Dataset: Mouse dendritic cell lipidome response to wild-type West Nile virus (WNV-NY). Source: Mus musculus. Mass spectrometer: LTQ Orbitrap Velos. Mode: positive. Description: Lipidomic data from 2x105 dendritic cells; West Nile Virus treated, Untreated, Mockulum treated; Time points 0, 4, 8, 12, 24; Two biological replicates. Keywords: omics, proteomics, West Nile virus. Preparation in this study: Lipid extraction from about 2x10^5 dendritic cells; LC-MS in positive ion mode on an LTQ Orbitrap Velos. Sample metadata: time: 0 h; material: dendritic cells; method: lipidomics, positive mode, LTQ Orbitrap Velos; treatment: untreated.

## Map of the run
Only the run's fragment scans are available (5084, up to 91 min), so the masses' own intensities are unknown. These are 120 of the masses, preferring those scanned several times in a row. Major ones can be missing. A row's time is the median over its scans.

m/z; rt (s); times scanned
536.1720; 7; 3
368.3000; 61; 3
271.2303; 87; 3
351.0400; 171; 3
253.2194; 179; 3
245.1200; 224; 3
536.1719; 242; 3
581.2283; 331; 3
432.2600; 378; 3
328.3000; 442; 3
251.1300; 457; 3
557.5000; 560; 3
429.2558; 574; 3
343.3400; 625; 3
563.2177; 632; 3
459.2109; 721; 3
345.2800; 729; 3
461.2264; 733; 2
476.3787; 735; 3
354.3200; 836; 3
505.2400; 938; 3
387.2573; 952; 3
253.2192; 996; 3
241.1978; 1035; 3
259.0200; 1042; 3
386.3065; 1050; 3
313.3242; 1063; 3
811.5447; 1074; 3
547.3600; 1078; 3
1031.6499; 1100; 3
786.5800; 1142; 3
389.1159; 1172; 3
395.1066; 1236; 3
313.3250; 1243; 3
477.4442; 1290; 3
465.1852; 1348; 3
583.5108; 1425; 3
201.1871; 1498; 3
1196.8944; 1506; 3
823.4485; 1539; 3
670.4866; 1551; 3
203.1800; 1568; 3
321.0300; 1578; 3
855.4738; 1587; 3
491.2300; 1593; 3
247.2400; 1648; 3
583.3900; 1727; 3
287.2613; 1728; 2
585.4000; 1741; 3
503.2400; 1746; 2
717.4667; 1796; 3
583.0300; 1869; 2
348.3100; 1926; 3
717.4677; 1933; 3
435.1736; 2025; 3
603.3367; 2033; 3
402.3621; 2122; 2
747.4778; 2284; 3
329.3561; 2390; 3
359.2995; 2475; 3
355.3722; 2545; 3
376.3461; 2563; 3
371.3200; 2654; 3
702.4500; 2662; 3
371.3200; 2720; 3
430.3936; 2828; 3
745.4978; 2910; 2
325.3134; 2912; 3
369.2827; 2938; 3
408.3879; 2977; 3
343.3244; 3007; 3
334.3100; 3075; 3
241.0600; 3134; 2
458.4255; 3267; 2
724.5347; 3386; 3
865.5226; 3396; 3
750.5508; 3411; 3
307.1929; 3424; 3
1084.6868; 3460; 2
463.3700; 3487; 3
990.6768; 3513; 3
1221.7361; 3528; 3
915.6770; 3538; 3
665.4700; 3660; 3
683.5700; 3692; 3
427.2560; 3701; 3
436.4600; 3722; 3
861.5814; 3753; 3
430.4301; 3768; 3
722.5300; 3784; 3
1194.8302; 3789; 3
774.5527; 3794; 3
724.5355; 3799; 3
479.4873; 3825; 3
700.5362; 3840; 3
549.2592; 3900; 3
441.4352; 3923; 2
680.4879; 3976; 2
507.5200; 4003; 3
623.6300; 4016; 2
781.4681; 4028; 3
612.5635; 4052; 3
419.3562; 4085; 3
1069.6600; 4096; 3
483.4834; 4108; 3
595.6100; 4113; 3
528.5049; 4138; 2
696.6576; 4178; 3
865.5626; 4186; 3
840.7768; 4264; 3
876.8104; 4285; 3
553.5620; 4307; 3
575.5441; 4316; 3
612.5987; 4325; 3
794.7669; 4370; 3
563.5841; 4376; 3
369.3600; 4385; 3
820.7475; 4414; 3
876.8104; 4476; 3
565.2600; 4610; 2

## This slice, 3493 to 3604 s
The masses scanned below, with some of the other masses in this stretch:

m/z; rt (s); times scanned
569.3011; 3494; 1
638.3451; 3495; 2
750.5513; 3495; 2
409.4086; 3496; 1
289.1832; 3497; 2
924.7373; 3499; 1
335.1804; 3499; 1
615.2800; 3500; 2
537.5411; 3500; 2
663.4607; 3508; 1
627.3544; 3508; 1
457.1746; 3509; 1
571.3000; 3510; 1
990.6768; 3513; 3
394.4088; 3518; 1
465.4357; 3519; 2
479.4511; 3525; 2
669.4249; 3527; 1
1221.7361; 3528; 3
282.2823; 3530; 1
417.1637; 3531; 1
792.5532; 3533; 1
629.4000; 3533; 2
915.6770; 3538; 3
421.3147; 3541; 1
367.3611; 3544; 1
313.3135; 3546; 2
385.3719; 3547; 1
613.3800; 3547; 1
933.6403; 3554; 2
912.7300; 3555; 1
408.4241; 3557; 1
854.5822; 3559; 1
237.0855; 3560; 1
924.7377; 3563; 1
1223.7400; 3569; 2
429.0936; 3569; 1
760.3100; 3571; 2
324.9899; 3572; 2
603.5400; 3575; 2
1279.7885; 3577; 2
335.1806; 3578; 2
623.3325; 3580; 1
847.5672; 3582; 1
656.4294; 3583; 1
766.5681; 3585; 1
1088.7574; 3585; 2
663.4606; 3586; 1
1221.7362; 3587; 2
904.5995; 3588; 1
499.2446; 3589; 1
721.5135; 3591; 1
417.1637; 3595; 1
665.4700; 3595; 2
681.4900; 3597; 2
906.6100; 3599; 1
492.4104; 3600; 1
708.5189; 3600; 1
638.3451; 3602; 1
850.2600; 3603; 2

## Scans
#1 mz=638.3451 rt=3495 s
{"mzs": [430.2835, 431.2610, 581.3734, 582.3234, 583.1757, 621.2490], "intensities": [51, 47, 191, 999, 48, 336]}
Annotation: Ion formula probably C33H54NO7P2+. This ion alone may not settle the call.

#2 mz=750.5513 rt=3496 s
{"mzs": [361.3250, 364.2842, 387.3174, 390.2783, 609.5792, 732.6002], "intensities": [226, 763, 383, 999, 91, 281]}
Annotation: The ion is C43H77NO7P+. This scan alone may not settle the call.
Peak formulas, by exact mass:
  390.2783 C20H41NO4P+

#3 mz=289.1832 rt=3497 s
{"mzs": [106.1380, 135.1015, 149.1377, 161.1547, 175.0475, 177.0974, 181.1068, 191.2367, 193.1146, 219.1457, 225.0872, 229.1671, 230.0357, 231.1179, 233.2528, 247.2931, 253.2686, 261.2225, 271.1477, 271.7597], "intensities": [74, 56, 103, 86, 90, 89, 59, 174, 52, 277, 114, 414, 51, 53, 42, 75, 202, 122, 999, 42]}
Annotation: Ion formula probably C18H25O3+. This scan alone may not settle the call. Much of the strong signal is not assigned to this ion.

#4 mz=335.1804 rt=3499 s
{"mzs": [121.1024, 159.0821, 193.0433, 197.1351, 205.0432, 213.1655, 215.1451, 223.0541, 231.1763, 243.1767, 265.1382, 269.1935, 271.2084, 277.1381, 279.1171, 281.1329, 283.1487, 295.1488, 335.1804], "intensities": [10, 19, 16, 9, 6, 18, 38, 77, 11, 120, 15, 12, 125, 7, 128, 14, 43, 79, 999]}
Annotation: Mass differences fit C4H8 to 279.1171. Ranked ion formulas (unconfirmed): C20H28ClO2+, score 0.16. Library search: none.

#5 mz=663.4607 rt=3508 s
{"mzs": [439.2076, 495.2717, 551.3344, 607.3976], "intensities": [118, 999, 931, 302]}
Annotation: [M+H]+ of C42H63O4P, probably Tris(2,4-di-tert-butylphenyl)phosphate, CC(C)(C)c1ccc(OP(=O)(Oc2ccc(C(C)(C)C)cc2C(C)(C)C)Oc2ccc(C(C)(C)C)cc2C(C)(C)C)c(C(C)(C)C)c1.
Peak formulas, by exact mass:
  439.2076 C26H32O4P+
  495.2717 C30H40O4P+
  551.3344 C34H48O4P+
  607.3976 C38H56O4P+ loss of C4H8
Candidates for C42H63O4P [M+H]+, with the chance of each:
  Tris(2,4-di-tert-butylphenyl)phosphate, CC(C)(C)c1ccc(OP(=O)(Oc2ccc(C(C)(C)C)cc2C(C)(C)C)Oc2ccc(C(C)(C)C)cc2C(C)(C)C)c(C(C)(C)C)c1 80%
  tris(3,5-ditert-butylphenyl) phosphate, CC(C)(C)c1cc(OP(=O)(Oc2cc(C(C)(C)C)cc(C(C)(C)C)c2)Oc2cc(C(C)(C)C)cc(C(C)(C)C)c2)cc(C(C)(C)C)c1 4%
  none of these 16%

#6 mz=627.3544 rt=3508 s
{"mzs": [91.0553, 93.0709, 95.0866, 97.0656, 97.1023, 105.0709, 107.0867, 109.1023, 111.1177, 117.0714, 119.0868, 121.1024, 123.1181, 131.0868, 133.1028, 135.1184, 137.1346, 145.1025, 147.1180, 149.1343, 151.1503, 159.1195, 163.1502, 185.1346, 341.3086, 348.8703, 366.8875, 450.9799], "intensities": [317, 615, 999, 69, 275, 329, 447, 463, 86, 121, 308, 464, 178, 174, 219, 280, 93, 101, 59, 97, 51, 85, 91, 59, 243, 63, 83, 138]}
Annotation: Small ions: 163.1502 C12H19+, 151.1503 C11H19+, 149.1343 C11H17+, 137.1346 C10H17+, 117.0714 C9H9+, 111.1177 C8H15+, 97.1023 C7H13+. Ranked ion formulas (unconfirmed): C36H51O9+, score 0.10. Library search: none.

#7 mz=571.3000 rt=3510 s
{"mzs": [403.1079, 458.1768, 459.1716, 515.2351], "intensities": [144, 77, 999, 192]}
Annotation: [M+Na]+ of C27H50O7P2; a weak lead is Belfosdil, CCCCOP(=O)(CC(CCOc1ccccc1)CP(=O)(OCCCC)OCCCC)OCCCC or something close to it.
Peak formulas, by exact mass:
  403.1079 C15H26NaO7P2+
  459.1716 C19H34NaO7P2+
  515.2351 C23H42NaO7P2+ loss of C4H8
Candidates for C27H50O7P2 [M+Na]+, with the chance of each:
  Belfosdil, CCCCOP(=O)(CC(CCOc1ccccc1)CP(=O)(OCCCC)OCCCC)OCCCC 29%
  none of these 71%

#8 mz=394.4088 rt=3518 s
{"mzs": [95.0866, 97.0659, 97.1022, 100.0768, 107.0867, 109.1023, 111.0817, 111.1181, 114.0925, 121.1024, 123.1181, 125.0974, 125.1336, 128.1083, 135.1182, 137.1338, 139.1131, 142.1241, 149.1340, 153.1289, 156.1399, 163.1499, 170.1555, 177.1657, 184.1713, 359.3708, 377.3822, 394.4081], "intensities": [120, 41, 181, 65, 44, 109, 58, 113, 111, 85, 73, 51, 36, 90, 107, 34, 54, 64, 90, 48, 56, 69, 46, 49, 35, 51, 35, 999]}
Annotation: Likely formula C26H51NO ([M+H]+, ion C26H52NO+). Likely class: Fatty Acyls.
Peak formulas, by exact mass:
  95.0866 C7H11+
  97.0659 C6H9O+
  97.1022 C7H13+
  100.0768 C5H10NO+
  107.0867 C8H11+
  109.1023 C8H13+
  111.0817 C7H11O+
  111.1181 C8H15+
  114.0925 C6H12NO+
  121.1024 C9H13+
  123.1181 C9H15+
  125.0974 C8H13O+
  125.1336 C9H17+
  128.1083 C7H14NO+
  135.1182 C10H15+
  137.1338 C10H17+
  139.1131 C9H15O+
  142.1241 C8H16NO+
  149.1340 C11H17+
  153.1289 C10H17O+
  156.1399 C9H18NO+
  163.1499 C12H19+
  170.1555 C10H20NO+
  177.1657 C13H21+
  184.1713 C11H22NO+
  359.3708 C26H47+ loss of H2O + NH3
  377.3822 C26H49O+ loss of NH3
  394.4081 C26H52NO+ precursor

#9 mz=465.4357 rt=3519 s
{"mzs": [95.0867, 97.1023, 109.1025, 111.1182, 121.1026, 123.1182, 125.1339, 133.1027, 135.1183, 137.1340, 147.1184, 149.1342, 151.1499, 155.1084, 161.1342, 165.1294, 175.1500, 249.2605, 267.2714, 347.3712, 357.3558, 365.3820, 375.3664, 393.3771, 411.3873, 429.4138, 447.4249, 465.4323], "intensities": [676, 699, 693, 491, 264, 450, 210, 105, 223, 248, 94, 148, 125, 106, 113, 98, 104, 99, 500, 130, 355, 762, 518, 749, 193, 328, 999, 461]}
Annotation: Mass differences fit H2O to 447.4249, 2 H2O to 429.4138. Ranked ion formulas (unconfirmed): C30H57O3+, score 0.83. Assuming C30H57O3+: assigned product ions: 447.4249 C30H55O2+, 429.4138 C30H53O+, 411.3873 C26H51O3+, 393.3771 C26H49O2+, 375.3664 C26H47O+, 365.3820 C25H49O+, 347.3712 C25H47+, 267.2714 C18H35O+, 249.2605 C18H33+, 175.1500 C13H19+, 165.1294 C11H17O+, 161.1342 C12H17+, 155.1084 C9H15O2+, 151.1499 C11H19+, 149.1342 C11H17+, 147.1184 C11H15+, 137.1340 C10H17+, 135.1183 C10H15+, 133.1027 C10H13+, 125.1339 C9H17+, 123.1182 C9H15+, 121.1026 C9H13+, 111.1182 C8H15+, 109.1025 C8H13+, 97.1023 C7H13+, 95.0867 C7H11+. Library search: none.

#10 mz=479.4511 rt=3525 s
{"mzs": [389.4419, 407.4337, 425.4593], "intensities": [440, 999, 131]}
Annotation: Ion formula probably C31H59O3+. This scan alone may not settle the call. Much of the strong signal is not assigned to this ion.

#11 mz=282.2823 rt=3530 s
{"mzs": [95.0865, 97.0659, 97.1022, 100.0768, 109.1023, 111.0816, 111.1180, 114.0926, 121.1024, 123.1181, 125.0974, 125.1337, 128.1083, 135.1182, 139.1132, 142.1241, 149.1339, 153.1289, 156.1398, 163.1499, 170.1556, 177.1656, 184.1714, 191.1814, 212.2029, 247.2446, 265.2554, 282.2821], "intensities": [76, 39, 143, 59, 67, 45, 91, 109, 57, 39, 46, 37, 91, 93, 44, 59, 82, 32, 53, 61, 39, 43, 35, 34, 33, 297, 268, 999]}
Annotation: A weak lead: FA 18:1 amide, C18H35NO, [M+H]+.
Peak formulas, by exact mass:
  95.0865 C7H11+
  97.0659 C6H9O+
  97.1022 C7H13+
  100.0768 C5H10NO+
  109.1023 C8H13+
  111.0816 C7H11O+
  111.1180 C8H15+
  114.0926 C6H12NO+
  121.1024 C9H13+
  123.1181 C9H15+
  125.0974 C8H13O+
  125.1337 C9H17+
  128.1083 C7H14NO+
  135.1182 C10H15+
  139.1132 C9H15O+
  142.1241 C8H16NO+
  149.1339 C11H17+
  153.1289 C10H17O+
  156.1398 C9H18NO+
  170.1556 C10H20NO+
  184.1714 C11H22NO+ loss of C7H14
  212.2029 C13H26NO+ loss of C5H10
  247.2446 C18H31+ loss of H2O + NH3
  265.2554 C18H33O+ loss of NH3
  282.2821 C18H36NO+ precursor

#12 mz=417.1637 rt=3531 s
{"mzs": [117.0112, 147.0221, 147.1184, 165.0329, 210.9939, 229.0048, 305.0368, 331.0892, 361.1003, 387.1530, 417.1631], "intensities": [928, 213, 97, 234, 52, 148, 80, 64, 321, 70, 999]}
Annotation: [M+H]+ of C19H30O6P2; a weak lead is CC(C)(C)c1ccc(OP2OCC3(COP(O)OC3)CO2)c(C(C)(C)C)c1 or something close to it.
Peak formulas, by exact mass:
  147.0221 C5H8O3P+
  147.1184 C11H15+
  210.9939 C5H9O5P2+
  229.0048 C5H11O6P2+
  305.0368 C11H15O6P2+
  331.0892 C14H21O5P2+ loss of C5H10O
  361.1003 C15H23O6P2+ loss of C4H8
  387.1530 C18H29O5P2+ loss of CH2O
  417.1631 C19H31O6P2+ precursor
Candidates for C19H30O6P2 [M+H]+, with the chance of each:
  CC(C)(C)c1ccc(OP2OCC3(COP(O)OC3)CO2)c(C(C)(C)C)c1 35%
  CC(C)(C)c1cccc(C(C)(C)C)c1OP1OCC2(COP(O)OC2)CO1 (in silico) 3%
  none of these 62%

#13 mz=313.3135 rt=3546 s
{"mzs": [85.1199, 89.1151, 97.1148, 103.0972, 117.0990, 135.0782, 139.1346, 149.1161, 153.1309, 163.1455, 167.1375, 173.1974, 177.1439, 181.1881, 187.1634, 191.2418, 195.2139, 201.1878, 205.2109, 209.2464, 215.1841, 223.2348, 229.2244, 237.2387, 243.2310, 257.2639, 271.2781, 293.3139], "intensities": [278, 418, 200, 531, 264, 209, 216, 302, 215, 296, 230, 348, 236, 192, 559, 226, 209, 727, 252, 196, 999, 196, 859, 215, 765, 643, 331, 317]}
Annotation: The ion is C20H41O2+. This scan alone may not settle the call. Much of the strong signal is not assigned to this ion.

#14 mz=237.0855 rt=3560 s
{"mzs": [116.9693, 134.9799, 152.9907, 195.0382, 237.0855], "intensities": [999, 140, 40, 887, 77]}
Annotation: Probably not a sample metabolite as such: calcium adduct ion, CaC8H21O3S+.

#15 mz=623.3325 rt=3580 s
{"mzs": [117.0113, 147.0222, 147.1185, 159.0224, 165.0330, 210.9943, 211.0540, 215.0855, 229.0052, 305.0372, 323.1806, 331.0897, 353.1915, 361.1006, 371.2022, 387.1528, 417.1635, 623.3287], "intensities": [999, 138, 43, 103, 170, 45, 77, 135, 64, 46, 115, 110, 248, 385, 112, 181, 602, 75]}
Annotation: Ranked ion formulas (unconfirmed): C33H53O7P2+, score 0.18. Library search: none.

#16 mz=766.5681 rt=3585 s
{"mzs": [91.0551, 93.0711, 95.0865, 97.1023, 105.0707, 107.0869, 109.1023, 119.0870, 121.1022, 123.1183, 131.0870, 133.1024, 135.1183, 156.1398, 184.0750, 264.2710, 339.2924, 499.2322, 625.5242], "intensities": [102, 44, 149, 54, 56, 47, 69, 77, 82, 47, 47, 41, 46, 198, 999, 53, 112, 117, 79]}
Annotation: Ion formula probably C40H81NO10P+. This spectrum alone may not be enough to confirm it.
Peak formulas, by exact mass:
  91.0551 C7H7+
  93.0711 C7H9+
  95.0865 C7H11+
  97.1023 C7H13+
  105.0707 C8H9+
  107.0869 C8H11+
  109.1023 C8H13+
  119.0870 C9H11+
  121.1022 C9H13+
  123.1183 C9H15+
  131.0870 C10H11+
  133.1024 C10H13+
  135.1183 C10H15+
  156.1398 C9H18NO+
  184.0750 C5H15NO4P+
  264.2710 C18H34N+
  339.2924 C21H39O3+
  625.5242 C34H74O7P+

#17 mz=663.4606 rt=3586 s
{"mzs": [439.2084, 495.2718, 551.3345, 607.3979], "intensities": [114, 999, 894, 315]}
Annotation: [M+H]+ of C42H63O4P, probably Tris(2,4-di-tert-butylphenyl)phosphate, CC(C)(C)c1ccc(OP(=O)(Oc2ccc(C(C)(C)C)cc2C(C)(C)C)Oc2ccc(C(C)(C)C)cc2C(C)(C)C)c(C(C)(C)C)c1.
Peak formulas, by exact mass:
  439.2084 C26H32O4P+
  495.2718 C30H40O4P+
  551.3345 C34H48O4P+
  607.3979 C38H56O4P+ loss of C4H8
Candidates for C42H63O4P [M+H]+, with the chance of each:
  Tris(2,4-di-tert-butylphenyl)phosphate, CC(C)(C)c1ccc(OP(=O)(Oc2ccc(C(C)(C)C)cc2C(C)(C)C)Oc2ccc(C(C)(C)C)cc2C(C)(C)C)c(C(C)(C)C)c1 80%
  tris(3,5-ditert-butylphenyl) phosphate, CC(C)(C)c1cc(OP(=O)(Oc2cc(C(C)(C)C)cc(C(C)(C)C)c2)Oc2cc(C(C)(C)C)cc(C(C)(C)C)c2)cc(C(C)(C)C)c1 4%
  none of these 16%

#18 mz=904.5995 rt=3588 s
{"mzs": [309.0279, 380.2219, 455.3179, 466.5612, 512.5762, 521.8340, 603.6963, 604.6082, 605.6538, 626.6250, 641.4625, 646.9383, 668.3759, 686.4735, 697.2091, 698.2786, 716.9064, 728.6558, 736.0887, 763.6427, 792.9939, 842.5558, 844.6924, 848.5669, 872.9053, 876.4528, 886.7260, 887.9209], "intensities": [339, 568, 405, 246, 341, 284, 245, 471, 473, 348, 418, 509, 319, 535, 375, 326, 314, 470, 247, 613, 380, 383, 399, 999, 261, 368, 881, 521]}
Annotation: Ion formula probably C47H87NO13P+.

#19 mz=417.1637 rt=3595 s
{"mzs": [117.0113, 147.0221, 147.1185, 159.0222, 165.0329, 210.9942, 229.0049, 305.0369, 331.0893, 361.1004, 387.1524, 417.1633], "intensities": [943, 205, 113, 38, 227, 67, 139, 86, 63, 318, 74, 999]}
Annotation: [M+H]+ of C19H30O6P2; a weak lead is CC(C)(C)c1ccc(OP2OCC3(COP(O)OC3)CO2)c(C(C)(C)C)c1 or something close to it.
Peak formulas, by exact mass:
  147.0221 C5H8O3P+
  147.1185 C11H15+
  159.0222 C6H8O3P+
  210.9942 C5H9O5P2+
  305.0369 C11H15O6P2+
  331.0893 C14H21O5P2+ loss of C5H10O
  361.1004 C15H23O6P2+ loss of C4H8
  387.1524 C18H29O5P2+ loss of CH2O
  417.1633 C19H31O6P2+ precursor
Candidates for C19H30O6P2 [M+H]+, with the chance of each:
  CC(C)(C)c1ccc(OP2OCC3(COP(O)OC3)CO2)c(C(C)(C)C)c1 35%
  CC(C)(C)c1cccc(C(C)(C)C)c1OP1OCC2(COP(O)OC2)CO1 (in silico) 3%
  none of these 62%

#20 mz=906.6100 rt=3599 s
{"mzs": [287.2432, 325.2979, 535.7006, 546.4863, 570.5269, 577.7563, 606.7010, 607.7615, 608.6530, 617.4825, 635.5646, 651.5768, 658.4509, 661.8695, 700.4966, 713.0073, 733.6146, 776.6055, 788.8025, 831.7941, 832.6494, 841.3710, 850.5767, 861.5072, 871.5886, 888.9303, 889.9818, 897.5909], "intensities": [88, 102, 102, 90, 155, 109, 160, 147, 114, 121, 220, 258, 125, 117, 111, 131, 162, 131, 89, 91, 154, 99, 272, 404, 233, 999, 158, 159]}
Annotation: Ion formula probably C47H87NO13P+. The selected precursor is its M+2 isotope peak.

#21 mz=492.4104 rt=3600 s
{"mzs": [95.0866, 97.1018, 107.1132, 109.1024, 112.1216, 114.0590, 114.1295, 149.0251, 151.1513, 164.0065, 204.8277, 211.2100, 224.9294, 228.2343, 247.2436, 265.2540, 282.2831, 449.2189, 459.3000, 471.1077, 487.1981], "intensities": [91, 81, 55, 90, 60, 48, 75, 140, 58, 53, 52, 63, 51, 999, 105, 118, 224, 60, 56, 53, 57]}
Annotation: Ion formula probably C30H54NO4+. This scan alone may not settle the call.
Peak formulas, by exact mass:
  95.0866 C7H11+
  97.1018 C7H13+
  109.1024 C8H13+
  149.0251 C8H5O3+
  151.1513 C11H19+
  211.2100 C14H27O+
  228.2343 C14H30NO+
  247.2436 C18H31+
  265.2540 C18H33O+
  282.2831 C18H36NO+

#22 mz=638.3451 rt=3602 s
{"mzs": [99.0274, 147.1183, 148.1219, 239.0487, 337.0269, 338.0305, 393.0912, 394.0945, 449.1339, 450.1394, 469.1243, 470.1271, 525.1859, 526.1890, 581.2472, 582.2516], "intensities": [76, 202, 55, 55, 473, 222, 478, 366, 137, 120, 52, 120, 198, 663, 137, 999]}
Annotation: Ion formula probably C33H54NO7P2+. This ion alone may not settle the call. Much of the strong signal is not assigned to this ion.

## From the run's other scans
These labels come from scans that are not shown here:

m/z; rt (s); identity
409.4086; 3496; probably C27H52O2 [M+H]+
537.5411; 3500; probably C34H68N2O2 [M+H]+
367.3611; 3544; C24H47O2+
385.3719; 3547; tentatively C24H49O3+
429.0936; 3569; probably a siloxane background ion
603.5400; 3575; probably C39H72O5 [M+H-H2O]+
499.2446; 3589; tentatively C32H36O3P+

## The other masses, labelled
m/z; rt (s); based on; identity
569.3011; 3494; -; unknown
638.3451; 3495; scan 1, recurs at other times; tentatively C33H54NO7P2+ (perhaps background, or a peak's tail)
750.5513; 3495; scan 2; probably C43H77NO7P+
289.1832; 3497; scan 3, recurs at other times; tentatively C18H25O3+ (the spectrum may be mixed) (perhaps background, or a peak's tail)
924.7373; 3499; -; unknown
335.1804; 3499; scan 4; unknown
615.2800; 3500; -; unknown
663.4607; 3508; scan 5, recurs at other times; likely Tris(2,4-di-tert-butylphenyl)phosphate, C42H63O4P [M+H]+, usually a lab contaminant (perhaps background, or a peak's tail)
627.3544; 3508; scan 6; unknown
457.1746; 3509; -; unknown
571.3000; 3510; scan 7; tentatively Belfosdil or an isomer, C27H50O7P2 [M+Na]+
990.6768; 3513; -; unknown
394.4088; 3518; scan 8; probably C26H51NO [M+H]+
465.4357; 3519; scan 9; unknown
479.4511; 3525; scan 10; tentatively C31H59O3+ (the spectrum may be mixed)
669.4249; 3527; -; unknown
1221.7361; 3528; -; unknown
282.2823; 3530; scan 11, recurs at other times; tentatively FA 18:1 amide, C18H35NO [M+H]+, usually a lab contaminant (perhaps background, or a peak's tail)
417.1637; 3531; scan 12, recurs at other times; tentatively CC(C)(C)c1ccc(OP2OCC3(COP(O)OC3)CO2)c(C(C)(C)C)c1 or an isomer, C19H30O6P2 [M+H]+, usually a lab contaminant (perhaps background, or a peak's tail)
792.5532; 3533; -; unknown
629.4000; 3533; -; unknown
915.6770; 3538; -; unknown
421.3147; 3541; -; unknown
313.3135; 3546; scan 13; probably C20H41O2+ (the spectrum may be mixed)
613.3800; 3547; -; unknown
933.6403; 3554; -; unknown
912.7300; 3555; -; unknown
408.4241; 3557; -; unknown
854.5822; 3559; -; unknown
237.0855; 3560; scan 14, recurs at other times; probably a calcium adduct ion (perhaps background, or a peak's tail)
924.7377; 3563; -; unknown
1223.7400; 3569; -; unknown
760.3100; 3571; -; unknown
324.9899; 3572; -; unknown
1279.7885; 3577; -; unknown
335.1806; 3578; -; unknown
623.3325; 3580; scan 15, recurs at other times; unknown (perhaps background, or a peak's tail)
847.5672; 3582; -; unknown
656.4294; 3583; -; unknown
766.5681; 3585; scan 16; tentatively C40H81NO10P+
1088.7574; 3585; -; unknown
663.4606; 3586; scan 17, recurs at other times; likely Tris(2,4-di-tert-butylphenyl)phosphate, C42H63O4P [M+H]+, usually a lab contaminant (perhaps background, or a peak's tail)
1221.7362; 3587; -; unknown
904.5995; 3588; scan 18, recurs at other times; tentatively C47H87NO13P+ (perhaps background, or a peak's tail)
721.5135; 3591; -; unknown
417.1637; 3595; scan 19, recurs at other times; tentatively CC(C)(C)c1ccc(OP2OCC3(COP(O)OC3)CO2)c(C(C)(C)C)c1 or an isomer, C19H30O6P2 [M+H]+, usually a lab contaminant (perhaps background, or a peak's tail)
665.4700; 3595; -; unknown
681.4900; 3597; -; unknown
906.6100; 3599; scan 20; perhaps an isotope peak of C47H87NO13P+
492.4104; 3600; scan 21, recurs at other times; tentatively C30H54NO4+ (perhaps background, or a peak's tail)
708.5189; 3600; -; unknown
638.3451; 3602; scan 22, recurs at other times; tentatively C33H54NO7P2+ (the spectrum may be mixed) (perhaps background, or a peak's tail)
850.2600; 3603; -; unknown